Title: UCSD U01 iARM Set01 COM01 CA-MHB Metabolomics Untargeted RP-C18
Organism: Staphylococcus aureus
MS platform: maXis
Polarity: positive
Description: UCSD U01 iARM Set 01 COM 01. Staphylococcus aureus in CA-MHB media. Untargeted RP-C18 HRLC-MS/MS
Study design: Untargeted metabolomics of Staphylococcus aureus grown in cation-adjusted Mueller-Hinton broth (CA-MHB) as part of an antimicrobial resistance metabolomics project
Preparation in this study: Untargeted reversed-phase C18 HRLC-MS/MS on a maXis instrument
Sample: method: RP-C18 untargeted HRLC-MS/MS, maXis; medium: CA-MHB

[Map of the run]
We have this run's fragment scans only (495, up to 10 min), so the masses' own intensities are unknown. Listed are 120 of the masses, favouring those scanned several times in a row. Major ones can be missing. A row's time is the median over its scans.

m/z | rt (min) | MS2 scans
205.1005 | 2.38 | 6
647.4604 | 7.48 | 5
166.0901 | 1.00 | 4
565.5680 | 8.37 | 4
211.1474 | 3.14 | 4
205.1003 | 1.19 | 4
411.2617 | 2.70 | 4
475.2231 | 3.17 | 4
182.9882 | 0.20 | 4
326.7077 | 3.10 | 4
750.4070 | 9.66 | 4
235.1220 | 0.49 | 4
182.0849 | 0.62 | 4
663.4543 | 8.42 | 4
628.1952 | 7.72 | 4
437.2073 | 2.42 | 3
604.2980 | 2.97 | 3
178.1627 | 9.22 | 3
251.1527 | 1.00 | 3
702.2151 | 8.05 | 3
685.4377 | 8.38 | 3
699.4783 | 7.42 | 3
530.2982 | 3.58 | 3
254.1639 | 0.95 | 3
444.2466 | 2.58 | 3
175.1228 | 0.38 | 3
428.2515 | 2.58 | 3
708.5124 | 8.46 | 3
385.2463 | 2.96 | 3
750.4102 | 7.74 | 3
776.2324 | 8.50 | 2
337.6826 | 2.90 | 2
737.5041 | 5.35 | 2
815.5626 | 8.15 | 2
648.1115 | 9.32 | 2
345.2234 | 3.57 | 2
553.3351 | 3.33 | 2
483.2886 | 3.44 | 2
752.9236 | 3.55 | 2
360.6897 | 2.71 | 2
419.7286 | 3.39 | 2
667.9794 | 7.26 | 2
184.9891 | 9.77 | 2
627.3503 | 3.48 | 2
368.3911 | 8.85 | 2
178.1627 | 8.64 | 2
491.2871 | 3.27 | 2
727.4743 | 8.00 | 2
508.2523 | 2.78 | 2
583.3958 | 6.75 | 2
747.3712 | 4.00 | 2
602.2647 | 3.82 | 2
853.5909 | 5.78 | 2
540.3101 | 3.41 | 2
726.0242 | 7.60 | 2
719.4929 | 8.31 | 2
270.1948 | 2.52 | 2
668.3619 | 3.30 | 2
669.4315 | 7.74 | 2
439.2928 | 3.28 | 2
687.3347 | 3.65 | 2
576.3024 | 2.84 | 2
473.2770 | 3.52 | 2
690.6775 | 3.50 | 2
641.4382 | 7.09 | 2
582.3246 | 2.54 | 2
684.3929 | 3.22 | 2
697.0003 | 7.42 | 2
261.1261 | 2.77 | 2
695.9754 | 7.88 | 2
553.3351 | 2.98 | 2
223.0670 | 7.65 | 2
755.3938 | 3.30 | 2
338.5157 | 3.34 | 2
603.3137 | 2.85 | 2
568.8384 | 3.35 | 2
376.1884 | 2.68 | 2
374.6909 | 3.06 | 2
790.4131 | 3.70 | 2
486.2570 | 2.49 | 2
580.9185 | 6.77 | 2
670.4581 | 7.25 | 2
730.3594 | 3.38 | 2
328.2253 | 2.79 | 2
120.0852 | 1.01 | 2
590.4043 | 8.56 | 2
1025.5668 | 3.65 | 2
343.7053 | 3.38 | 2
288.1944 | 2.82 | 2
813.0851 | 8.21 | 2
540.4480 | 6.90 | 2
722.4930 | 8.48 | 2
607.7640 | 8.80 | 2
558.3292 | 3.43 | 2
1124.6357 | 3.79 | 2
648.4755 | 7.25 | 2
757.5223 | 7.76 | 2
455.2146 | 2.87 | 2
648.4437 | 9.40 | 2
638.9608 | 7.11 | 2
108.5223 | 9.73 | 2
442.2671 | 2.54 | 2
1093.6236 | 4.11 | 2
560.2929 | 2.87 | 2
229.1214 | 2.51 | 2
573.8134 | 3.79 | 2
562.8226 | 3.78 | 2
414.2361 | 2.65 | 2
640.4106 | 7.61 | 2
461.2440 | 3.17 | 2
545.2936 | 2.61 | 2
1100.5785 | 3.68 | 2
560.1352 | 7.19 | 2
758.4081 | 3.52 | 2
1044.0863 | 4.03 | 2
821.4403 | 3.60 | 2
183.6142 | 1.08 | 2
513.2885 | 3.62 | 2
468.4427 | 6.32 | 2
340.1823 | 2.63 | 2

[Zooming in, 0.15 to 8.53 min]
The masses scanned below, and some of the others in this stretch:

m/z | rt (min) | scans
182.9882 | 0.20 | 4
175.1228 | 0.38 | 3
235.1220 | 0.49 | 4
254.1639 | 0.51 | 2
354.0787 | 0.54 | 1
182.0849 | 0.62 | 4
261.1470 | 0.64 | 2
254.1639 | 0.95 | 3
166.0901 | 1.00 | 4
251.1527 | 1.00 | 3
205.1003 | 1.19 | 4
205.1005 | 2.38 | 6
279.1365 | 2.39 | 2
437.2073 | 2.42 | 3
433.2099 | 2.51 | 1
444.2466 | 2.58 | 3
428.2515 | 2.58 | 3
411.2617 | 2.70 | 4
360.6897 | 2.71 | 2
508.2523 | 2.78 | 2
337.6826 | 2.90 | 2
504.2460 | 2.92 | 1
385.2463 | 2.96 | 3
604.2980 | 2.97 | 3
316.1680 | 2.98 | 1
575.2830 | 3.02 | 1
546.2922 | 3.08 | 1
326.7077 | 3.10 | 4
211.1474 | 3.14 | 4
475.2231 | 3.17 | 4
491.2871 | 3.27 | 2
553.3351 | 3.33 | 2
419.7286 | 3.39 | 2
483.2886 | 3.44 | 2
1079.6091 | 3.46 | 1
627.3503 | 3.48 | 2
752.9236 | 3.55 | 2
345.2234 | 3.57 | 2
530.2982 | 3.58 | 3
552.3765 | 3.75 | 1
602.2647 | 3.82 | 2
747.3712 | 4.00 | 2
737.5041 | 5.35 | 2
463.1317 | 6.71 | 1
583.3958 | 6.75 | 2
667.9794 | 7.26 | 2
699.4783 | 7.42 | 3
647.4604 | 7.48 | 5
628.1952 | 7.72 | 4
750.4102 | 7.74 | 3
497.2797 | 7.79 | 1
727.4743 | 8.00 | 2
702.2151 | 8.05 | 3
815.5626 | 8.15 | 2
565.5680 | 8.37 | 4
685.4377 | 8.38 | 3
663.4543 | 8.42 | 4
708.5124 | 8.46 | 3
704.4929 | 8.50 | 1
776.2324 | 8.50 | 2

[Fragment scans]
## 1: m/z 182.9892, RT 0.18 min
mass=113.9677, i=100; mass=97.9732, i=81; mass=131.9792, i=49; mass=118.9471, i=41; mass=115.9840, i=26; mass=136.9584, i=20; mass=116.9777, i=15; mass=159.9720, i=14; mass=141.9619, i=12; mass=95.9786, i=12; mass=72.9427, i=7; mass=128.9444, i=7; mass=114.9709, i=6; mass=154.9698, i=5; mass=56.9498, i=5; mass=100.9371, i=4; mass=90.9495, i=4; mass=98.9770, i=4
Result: Likely inorganic or metal-containing ion.

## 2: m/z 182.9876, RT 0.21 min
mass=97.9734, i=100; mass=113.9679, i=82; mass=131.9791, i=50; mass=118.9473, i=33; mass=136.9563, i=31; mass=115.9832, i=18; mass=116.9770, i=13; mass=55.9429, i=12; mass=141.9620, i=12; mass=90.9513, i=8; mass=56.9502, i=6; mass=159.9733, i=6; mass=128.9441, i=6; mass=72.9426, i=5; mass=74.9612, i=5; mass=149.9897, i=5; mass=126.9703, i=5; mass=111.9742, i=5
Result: Likely inorganic or metal-containing ion.

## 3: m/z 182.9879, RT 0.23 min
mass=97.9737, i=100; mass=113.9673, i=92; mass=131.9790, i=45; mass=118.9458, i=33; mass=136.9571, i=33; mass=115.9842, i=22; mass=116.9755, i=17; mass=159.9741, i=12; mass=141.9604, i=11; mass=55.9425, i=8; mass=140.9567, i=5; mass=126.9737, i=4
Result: Likely inorganic or metal-containing ion.

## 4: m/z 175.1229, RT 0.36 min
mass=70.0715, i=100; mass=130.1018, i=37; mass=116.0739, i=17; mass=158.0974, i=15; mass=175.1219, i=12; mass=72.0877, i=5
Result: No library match. No confident formula. Precursor loses CH3NO to 130.1018.

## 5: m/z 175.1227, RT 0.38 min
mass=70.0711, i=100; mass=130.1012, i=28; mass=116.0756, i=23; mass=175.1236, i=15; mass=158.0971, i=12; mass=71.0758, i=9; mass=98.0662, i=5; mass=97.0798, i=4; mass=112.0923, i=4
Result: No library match. No confident formula. Precursor loses CH3NO to 130.1012.

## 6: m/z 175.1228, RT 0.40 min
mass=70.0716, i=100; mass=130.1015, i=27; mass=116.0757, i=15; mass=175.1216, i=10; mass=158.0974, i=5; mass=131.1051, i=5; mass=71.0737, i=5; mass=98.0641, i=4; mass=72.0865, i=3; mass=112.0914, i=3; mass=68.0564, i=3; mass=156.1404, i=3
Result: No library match. No confident formula. Precursor loses CH3NO to 130.1015.

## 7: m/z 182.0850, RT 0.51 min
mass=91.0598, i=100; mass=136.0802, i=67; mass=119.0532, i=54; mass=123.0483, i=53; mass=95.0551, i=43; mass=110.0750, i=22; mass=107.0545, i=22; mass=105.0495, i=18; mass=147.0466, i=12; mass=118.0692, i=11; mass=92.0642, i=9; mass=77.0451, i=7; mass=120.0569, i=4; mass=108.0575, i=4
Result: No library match. No confident formula. Precursor loses H2O + NH3 to 147.0466, CH2O2 + H2O to 118.0692.

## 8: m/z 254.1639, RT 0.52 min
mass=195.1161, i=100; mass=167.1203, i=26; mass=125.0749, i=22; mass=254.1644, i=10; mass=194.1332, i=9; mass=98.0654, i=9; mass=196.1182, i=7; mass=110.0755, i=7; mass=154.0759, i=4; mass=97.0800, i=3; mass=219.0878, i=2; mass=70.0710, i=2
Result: The ion is C11H20N5O2+. This scan alone may not settle the call. Much of the strong signal is not assigned to this ion.

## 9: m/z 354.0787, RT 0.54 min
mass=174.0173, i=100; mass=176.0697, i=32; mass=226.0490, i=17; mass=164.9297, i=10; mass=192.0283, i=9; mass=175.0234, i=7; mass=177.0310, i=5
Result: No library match. Candidate ion formulas, none certain: C17H17NNaO4S+, score 0.11.

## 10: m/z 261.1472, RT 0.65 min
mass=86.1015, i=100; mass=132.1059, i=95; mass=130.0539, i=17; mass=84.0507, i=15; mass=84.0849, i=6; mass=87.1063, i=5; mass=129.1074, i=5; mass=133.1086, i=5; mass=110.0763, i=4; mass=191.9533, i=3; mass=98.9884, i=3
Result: Ion formula probably C11H21N2O5+. This scan alone may not settle the call. Much of the strong signal is not assigned to this ion.

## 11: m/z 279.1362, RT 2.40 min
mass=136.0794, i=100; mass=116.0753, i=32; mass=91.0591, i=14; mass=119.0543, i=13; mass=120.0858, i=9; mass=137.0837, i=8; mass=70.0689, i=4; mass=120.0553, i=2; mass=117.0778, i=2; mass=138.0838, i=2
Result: The ion is C14H19N2O4+. This scan alone may not settle the call. Much of the strong signal is not assigned to this ion.

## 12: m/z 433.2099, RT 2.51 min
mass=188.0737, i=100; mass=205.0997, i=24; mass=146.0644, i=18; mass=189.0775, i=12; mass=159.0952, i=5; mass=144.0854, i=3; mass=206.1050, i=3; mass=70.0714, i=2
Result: Ion formula probably C19H30N4NaO6+. Another ion of the same compound would help confirm this.

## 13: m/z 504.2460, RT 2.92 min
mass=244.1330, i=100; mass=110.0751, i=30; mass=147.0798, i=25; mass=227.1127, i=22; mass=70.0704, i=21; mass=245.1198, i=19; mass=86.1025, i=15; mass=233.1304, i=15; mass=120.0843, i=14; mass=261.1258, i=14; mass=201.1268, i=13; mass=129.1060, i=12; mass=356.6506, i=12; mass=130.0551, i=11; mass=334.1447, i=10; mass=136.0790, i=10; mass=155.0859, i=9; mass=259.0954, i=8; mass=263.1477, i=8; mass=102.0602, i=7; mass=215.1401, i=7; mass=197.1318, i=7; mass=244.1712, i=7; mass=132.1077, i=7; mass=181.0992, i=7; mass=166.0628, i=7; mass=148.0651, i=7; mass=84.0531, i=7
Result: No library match. No confident formula.

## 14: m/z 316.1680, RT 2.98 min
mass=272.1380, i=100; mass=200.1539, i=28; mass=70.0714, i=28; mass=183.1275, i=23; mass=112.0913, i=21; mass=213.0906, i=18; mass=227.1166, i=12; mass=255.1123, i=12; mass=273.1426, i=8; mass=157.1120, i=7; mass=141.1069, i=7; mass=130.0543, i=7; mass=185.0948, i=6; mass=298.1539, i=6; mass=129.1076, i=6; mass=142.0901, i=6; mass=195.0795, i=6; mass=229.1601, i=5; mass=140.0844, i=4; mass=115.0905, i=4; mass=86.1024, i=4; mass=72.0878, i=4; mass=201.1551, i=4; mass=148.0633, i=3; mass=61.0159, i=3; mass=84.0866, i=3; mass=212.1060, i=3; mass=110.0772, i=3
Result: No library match. Candidate ion formulas, none certain: C17H22N3O3+, score 0.14.

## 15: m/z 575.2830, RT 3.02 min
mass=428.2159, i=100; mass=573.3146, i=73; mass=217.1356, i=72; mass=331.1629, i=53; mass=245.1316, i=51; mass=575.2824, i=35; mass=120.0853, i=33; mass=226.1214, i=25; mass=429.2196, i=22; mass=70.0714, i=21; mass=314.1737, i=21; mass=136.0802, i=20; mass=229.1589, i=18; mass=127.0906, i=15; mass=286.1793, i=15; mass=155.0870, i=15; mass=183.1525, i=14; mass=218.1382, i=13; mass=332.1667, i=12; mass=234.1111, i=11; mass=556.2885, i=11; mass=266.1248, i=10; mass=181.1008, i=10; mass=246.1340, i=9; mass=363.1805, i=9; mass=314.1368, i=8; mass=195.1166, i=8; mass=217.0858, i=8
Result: C27H39N6O8+; most likely C27H38N6O8 as [M+H]+. No structure assigned.
Structure candidates for C27H38N6O8 [M+H]+, most likely first:
- NC(=O)CCC(NC(=O)C1CCCN1C(=O)C1CCCN1C(=O)C(N)Cc1ccccc1)C(=O)NC(CO)C(=O)O 0.43
- none of these 0.57
Assigned peaks:
- 575.2824 precursor
- 286.1793 C18H24NO2+
- 245.1316 C19H17+
- 229.1589 C16H21O+
- 217.0858 C13H13O3+
- 195.1166 C15H15+
- 181.1008 C14H13+
- 155.0870 C12H11+

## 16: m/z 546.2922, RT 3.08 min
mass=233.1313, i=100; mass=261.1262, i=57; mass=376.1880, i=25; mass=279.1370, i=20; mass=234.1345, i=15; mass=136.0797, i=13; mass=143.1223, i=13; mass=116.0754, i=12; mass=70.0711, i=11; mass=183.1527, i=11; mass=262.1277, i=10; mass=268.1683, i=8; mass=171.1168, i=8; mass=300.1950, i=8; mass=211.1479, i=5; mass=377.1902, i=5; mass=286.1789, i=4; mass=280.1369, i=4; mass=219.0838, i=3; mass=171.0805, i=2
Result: [M+H]+ of C27H39N5O7; a weak lead is CC(N)C(=O)NC(C(=O)N1CCCC1C(=O)NC(Cc1ccc(O)cc1)C(=O)N1CCCC1C(=O)O)C(C)C or something close to it. Likely class: Polypeptides.
Assigned peaks:
- 300.1950 C19H26NO2+
- 279.1370 C19H19O2+
- 233.1313 C18H17+
- 211.1479 C16H19+
- 171.1168 C13H15+

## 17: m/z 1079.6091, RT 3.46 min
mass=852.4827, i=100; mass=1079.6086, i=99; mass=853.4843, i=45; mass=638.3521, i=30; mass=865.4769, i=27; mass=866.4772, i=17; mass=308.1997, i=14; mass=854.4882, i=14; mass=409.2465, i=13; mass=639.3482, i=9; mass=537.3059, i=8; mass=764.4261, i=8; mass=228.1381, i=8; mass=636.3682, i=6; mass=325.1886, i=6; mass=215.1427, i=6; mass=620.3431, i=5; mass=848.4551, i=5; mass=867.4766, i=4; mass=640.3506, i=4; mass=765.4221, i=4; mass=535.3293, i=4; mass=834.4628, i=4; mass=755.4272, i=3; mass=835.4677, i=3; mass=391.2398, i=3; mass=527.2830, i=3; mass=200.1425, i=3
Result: [M+H]+ of C49H82N12O15; a weak lead is CCC(C)C(NC(=O)C(N)CC(N)=O)C(=O)N1CCCC1C(=O)N1CCCC1C(=O)NC(CC(C)C)C(=O)NC(C(=O)NC(CCC(N)=O)C(=O)NC(C(=O)N1CCCC1C(=O)NC(C(=O)O)C(C)C)C(C)O)C(C)O or something close to it. Likely class: Polypeptides.
Structure candidates for C49H82N12O15 [M+H]+, most likely first:
- CCC(C)C(NC(=O)C(N)CC(N)=O)C(=O)N1CCCC1C(=O)N1CCCC1C(=O)NC(CC(C)C)C(=O)NC(C(=O)NC(CCC(N)=O)C(=O)NC(C(=O)N1CCCC1C(=O)NC(C(=O)O)C(C)C)C(C)O)C(C)O 0.34
- CC(C)CC(NC(=O)C1CCCN1C(=O)C1CCCN1C(=O)C(CC(C)C)NC(=O)C(N)CC(N)=O)C(=O)NC(C(=O)NC(CCC(N)=O)C(=O)NC(C(=O)N1CCCC1C(=O)NC(C(=O)O)C(C)C)C(C)O)C(C)O (in silico) 0.03
- none of these 0.63
Assigned peaks:
- 1079.6086 precursor
- 228.1381 C15H18NO+
- 215.1427 C15H19O+

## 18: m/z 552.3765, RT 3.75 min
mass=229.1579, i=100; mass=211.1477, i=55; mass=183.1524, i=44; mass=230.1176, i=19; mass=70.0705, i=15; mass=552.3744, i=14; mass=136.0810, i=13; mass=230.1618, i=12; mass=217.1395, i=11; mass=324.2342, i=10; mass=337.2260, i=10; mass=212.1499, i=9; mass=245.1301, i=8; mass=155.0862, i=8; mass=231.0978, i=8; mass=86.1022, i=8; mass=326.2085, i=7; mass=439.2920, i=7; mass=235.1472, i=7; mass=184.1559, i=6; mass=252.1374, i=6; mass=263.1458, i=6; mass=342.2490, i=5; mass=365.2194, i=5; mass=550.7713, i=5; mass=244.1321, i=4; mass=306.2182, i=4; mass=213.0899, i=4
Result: C28H50N5O6+; most likely C28H49N5O6 as [M+H]+. No structure assigned.
Structure candidates for C28H49N5O6 [M+H]+, most likely first:
- CC(C)CC(N)C(=O)N1CCCC1C(=O)NC(CC(C)C)C(=O)N1CCCC1C(=O)NC(CC(C)C)C(=O)O 0.11
- CCC(C)C(N)C(=O)N1CCCC1C(=O)NC(C(=O)N1CCCC1C(=O)NC(C(=O)O)C(C)CC)C(C)CC (in silico) 0.04
- none of these 0.85
Assigned peaks:
- 552.3744 precursor
- 439.2920 C22H39N4O5+ loss of C6H11NO
- 365.2194 C18H29N4O4+ loss of C10H21NO2
- 342.2490 C16H32N5O3+
- 337.2260 C17H29N4O3+
- 326.2085 C16H28N3O4+
- 252.1374 C17H18NO+
- 245.1301 C14H17N2O2+
- 235.1472 C18H19+
- 231.0978 C9H15N2O5+
- 230.1176 C14H16NO2+
- 229.1579 C16H21O+
- 211.1477 C16H19+
- 155.0862 C12H11+

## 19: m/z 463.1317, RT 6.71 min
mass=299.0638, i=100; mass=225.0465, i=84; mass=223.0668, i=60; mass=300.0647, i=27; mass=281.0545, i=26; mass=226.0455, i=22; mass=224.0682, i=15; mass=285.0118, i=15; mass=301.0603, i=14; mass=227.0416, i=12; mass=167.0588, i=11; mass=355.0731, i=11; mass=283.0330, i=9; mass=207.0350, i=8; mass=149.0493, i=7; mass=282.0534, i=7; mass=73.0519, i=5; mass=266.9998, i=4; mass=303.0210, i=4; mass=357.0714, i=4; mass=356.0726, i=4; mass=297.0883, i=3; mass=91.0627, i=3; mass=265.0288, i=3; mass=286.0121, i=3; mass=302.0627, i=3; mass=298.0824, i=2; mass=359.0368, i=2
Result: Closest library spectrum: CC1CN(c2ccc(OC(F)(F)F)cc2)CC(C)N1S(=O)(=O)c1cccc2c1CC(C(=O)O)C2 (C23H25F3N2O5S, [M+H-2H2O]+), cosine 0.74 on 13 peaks; too weak to name it. No confident formula.

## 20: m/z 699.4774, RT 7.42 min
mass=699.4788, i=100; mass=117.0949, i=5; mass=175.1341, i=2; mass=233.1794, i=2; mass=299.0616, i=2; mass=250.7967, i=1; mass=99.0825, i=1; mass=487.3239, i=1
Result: Likely siloxane background ion. This scan alone may not settle the call.

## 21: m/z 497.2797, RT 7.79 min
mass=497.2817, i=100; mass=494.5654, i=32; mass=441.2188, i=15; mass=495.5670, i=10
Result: Ion formula probably C28H43NaO4P+. Another ion of the same compound would help confirm this.

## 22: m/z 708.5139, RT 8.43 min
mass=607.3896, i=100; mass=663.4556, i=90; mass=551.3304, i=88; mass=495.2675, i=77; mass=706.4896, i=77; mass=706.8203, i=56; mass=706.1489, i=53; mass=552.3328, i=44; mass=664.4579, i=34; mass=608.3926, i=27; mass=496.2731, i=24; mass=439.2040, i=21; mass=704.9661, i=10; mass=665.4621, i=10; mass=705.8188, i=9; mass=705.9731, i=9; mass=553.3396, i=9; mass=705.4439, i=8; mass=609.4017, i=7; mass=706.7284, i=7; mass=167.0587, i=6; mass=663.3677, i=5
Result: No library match. Candidate ion formulas, none certain: C37H76NO7P2+, score 0.08. Precursor loses C2H7N to 663.4556.

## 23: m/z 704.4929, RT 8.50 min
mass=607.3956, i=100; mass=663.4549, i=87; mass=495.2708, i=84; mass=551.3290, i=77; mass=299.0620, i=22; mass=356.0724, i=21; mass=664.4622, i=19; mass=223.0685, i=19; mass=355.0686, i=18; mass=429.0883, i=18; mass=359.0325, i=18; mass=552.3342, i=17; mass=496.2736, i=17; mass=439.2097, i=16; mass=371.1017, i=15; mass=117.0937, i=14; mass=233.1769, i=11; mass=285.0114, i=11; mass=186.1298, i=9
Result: Likely siloxane background ion. This scan alone may not settle the call.

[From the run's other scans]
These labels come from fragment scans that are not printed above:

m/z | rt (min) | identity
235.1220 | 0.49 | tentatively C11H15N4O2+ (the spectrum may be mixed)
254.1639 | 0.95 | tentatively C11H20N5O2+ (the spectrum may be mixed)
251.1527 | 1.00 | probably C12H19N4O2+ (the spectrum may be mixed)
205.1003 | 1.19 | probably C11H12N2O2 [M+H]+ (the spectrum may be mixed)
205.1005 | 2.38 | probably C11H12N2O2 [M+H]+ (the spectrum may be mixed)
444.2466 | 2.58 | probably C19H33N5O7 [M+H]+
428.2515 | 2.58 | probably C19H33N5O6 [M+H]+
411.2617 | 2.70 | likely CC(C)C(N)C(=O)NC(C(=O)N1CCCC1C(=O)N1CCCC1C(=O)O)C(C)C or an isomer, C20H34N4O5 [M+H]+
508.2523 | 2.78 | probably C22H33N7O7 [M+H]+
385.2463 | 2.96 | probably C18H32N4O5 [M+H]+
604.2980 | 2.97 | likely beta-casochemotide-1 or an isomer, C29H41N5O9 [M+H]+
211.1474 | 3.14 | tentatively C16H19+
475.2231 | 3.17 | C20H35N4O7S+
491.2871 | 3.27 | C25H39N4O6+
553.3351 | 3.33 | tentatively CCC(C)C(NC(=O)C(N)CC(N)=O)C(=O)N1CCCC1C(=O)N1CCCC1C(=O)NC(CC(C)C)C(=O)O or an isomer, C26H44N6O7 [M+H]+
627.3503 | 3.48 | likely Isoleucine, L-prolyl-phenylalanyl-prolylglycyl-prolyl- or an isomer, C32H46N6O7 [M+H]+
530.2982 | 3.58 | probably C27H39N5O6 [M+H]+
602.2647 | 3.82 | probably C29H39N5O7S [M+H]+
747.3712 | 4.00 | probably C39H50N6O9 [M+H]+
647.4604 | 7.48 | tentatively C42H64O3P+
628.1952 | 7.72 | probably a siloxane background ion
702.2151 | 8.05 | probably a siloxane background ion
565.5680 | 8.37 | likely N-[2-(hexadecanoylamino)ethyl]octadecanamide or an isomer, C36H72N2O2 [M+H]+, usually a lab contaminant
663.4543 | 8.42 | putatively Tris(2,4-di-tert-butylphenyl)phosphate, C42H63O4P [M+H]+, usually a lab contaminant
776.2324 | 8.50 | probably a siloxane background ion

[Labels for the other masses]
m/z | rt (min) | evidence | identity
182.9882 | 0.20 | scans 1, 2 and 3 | probably an inorganic or metal-containing ion
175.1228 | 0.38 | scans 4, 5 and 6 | unknown
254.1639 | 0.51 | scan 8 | probably C11H20N5O2+ (the spectrum may be mixed)
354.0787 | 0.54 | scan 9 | unknown
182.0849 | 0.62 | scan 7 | unknown
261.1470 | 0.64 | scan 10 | tentatively C11H21N2O5+ (the spectrum may be mixed)
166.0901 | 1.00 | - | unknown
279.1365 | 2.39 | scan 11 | probably C14H19N2O4+ (the spectrum may be mixed)
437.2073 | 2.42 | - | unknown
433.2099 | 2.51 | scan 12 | tentatively C19H30N4NaO6+
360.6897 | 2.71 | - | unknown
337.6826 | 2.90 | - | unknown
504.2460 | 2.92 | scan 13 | unknown
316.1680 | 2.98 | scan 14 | unknown
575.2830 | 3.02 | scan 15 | probably C27H38N6O8 [M+H]+
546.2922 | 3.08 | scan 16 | tentatively CC(N)C(=O)NC(C(=O)N1CCCC1C(=O)NC(Cc1ccc(O)cc1)C(=O)N1CCCC1C(=O)O)C(C)C or an isomer, C27H39N5O7 [M+H]+
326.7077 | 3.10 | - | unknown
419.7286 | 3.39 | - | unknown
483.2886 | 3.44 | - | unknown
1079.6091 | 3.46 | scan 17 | tentatively CCC(C)C(NC(=O)C(N)CC(N)=O)C(=O)N1CCCC1C(=O)N1CCCC1C(=O)NC(CC(C)C)C(=O)NC(C(=O)NC(CCC(N)=O)C(=O)NC(C(=O)N1CCCC1C(=O)NC(C(=O)O)C(C)C)C(C)O)C(C)O or an isomer, C49H82N12O15 [M+H]+
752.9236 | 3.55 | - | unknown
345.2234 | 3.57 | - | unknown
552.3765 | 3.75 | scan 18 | probably C28H49N5O6 [M+H]+
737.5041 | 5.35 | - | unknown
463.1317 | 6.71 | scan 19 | unknown
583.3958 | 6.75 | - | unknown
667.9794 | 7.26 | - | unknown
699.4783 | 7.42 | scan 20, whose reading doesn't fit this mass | unknown
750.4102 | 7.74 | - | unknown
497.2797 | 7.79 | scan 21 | tentatively C28H43NaO4P+
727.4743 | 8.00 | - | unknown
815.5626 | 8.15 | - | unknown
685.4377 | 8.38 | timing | probably [M+Na]+ of the molecule that gives 663.4543 (putatively Tris(2,4-di-tert-butylphenyl)phosphate), usually a lab contaminant
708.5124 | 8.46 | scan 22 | unknown
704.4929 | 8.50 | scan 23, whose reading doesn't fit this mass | unknown

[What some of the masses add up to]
- At 8.42 min, 2 masses probably come from one molecule, putatively Tris(2,4-di-tert-butylphenyl)phosphate (C42H63O4P), usually a lab contaminant: 663.4543 [M+H]+ and 685.4377 [M+Na]+.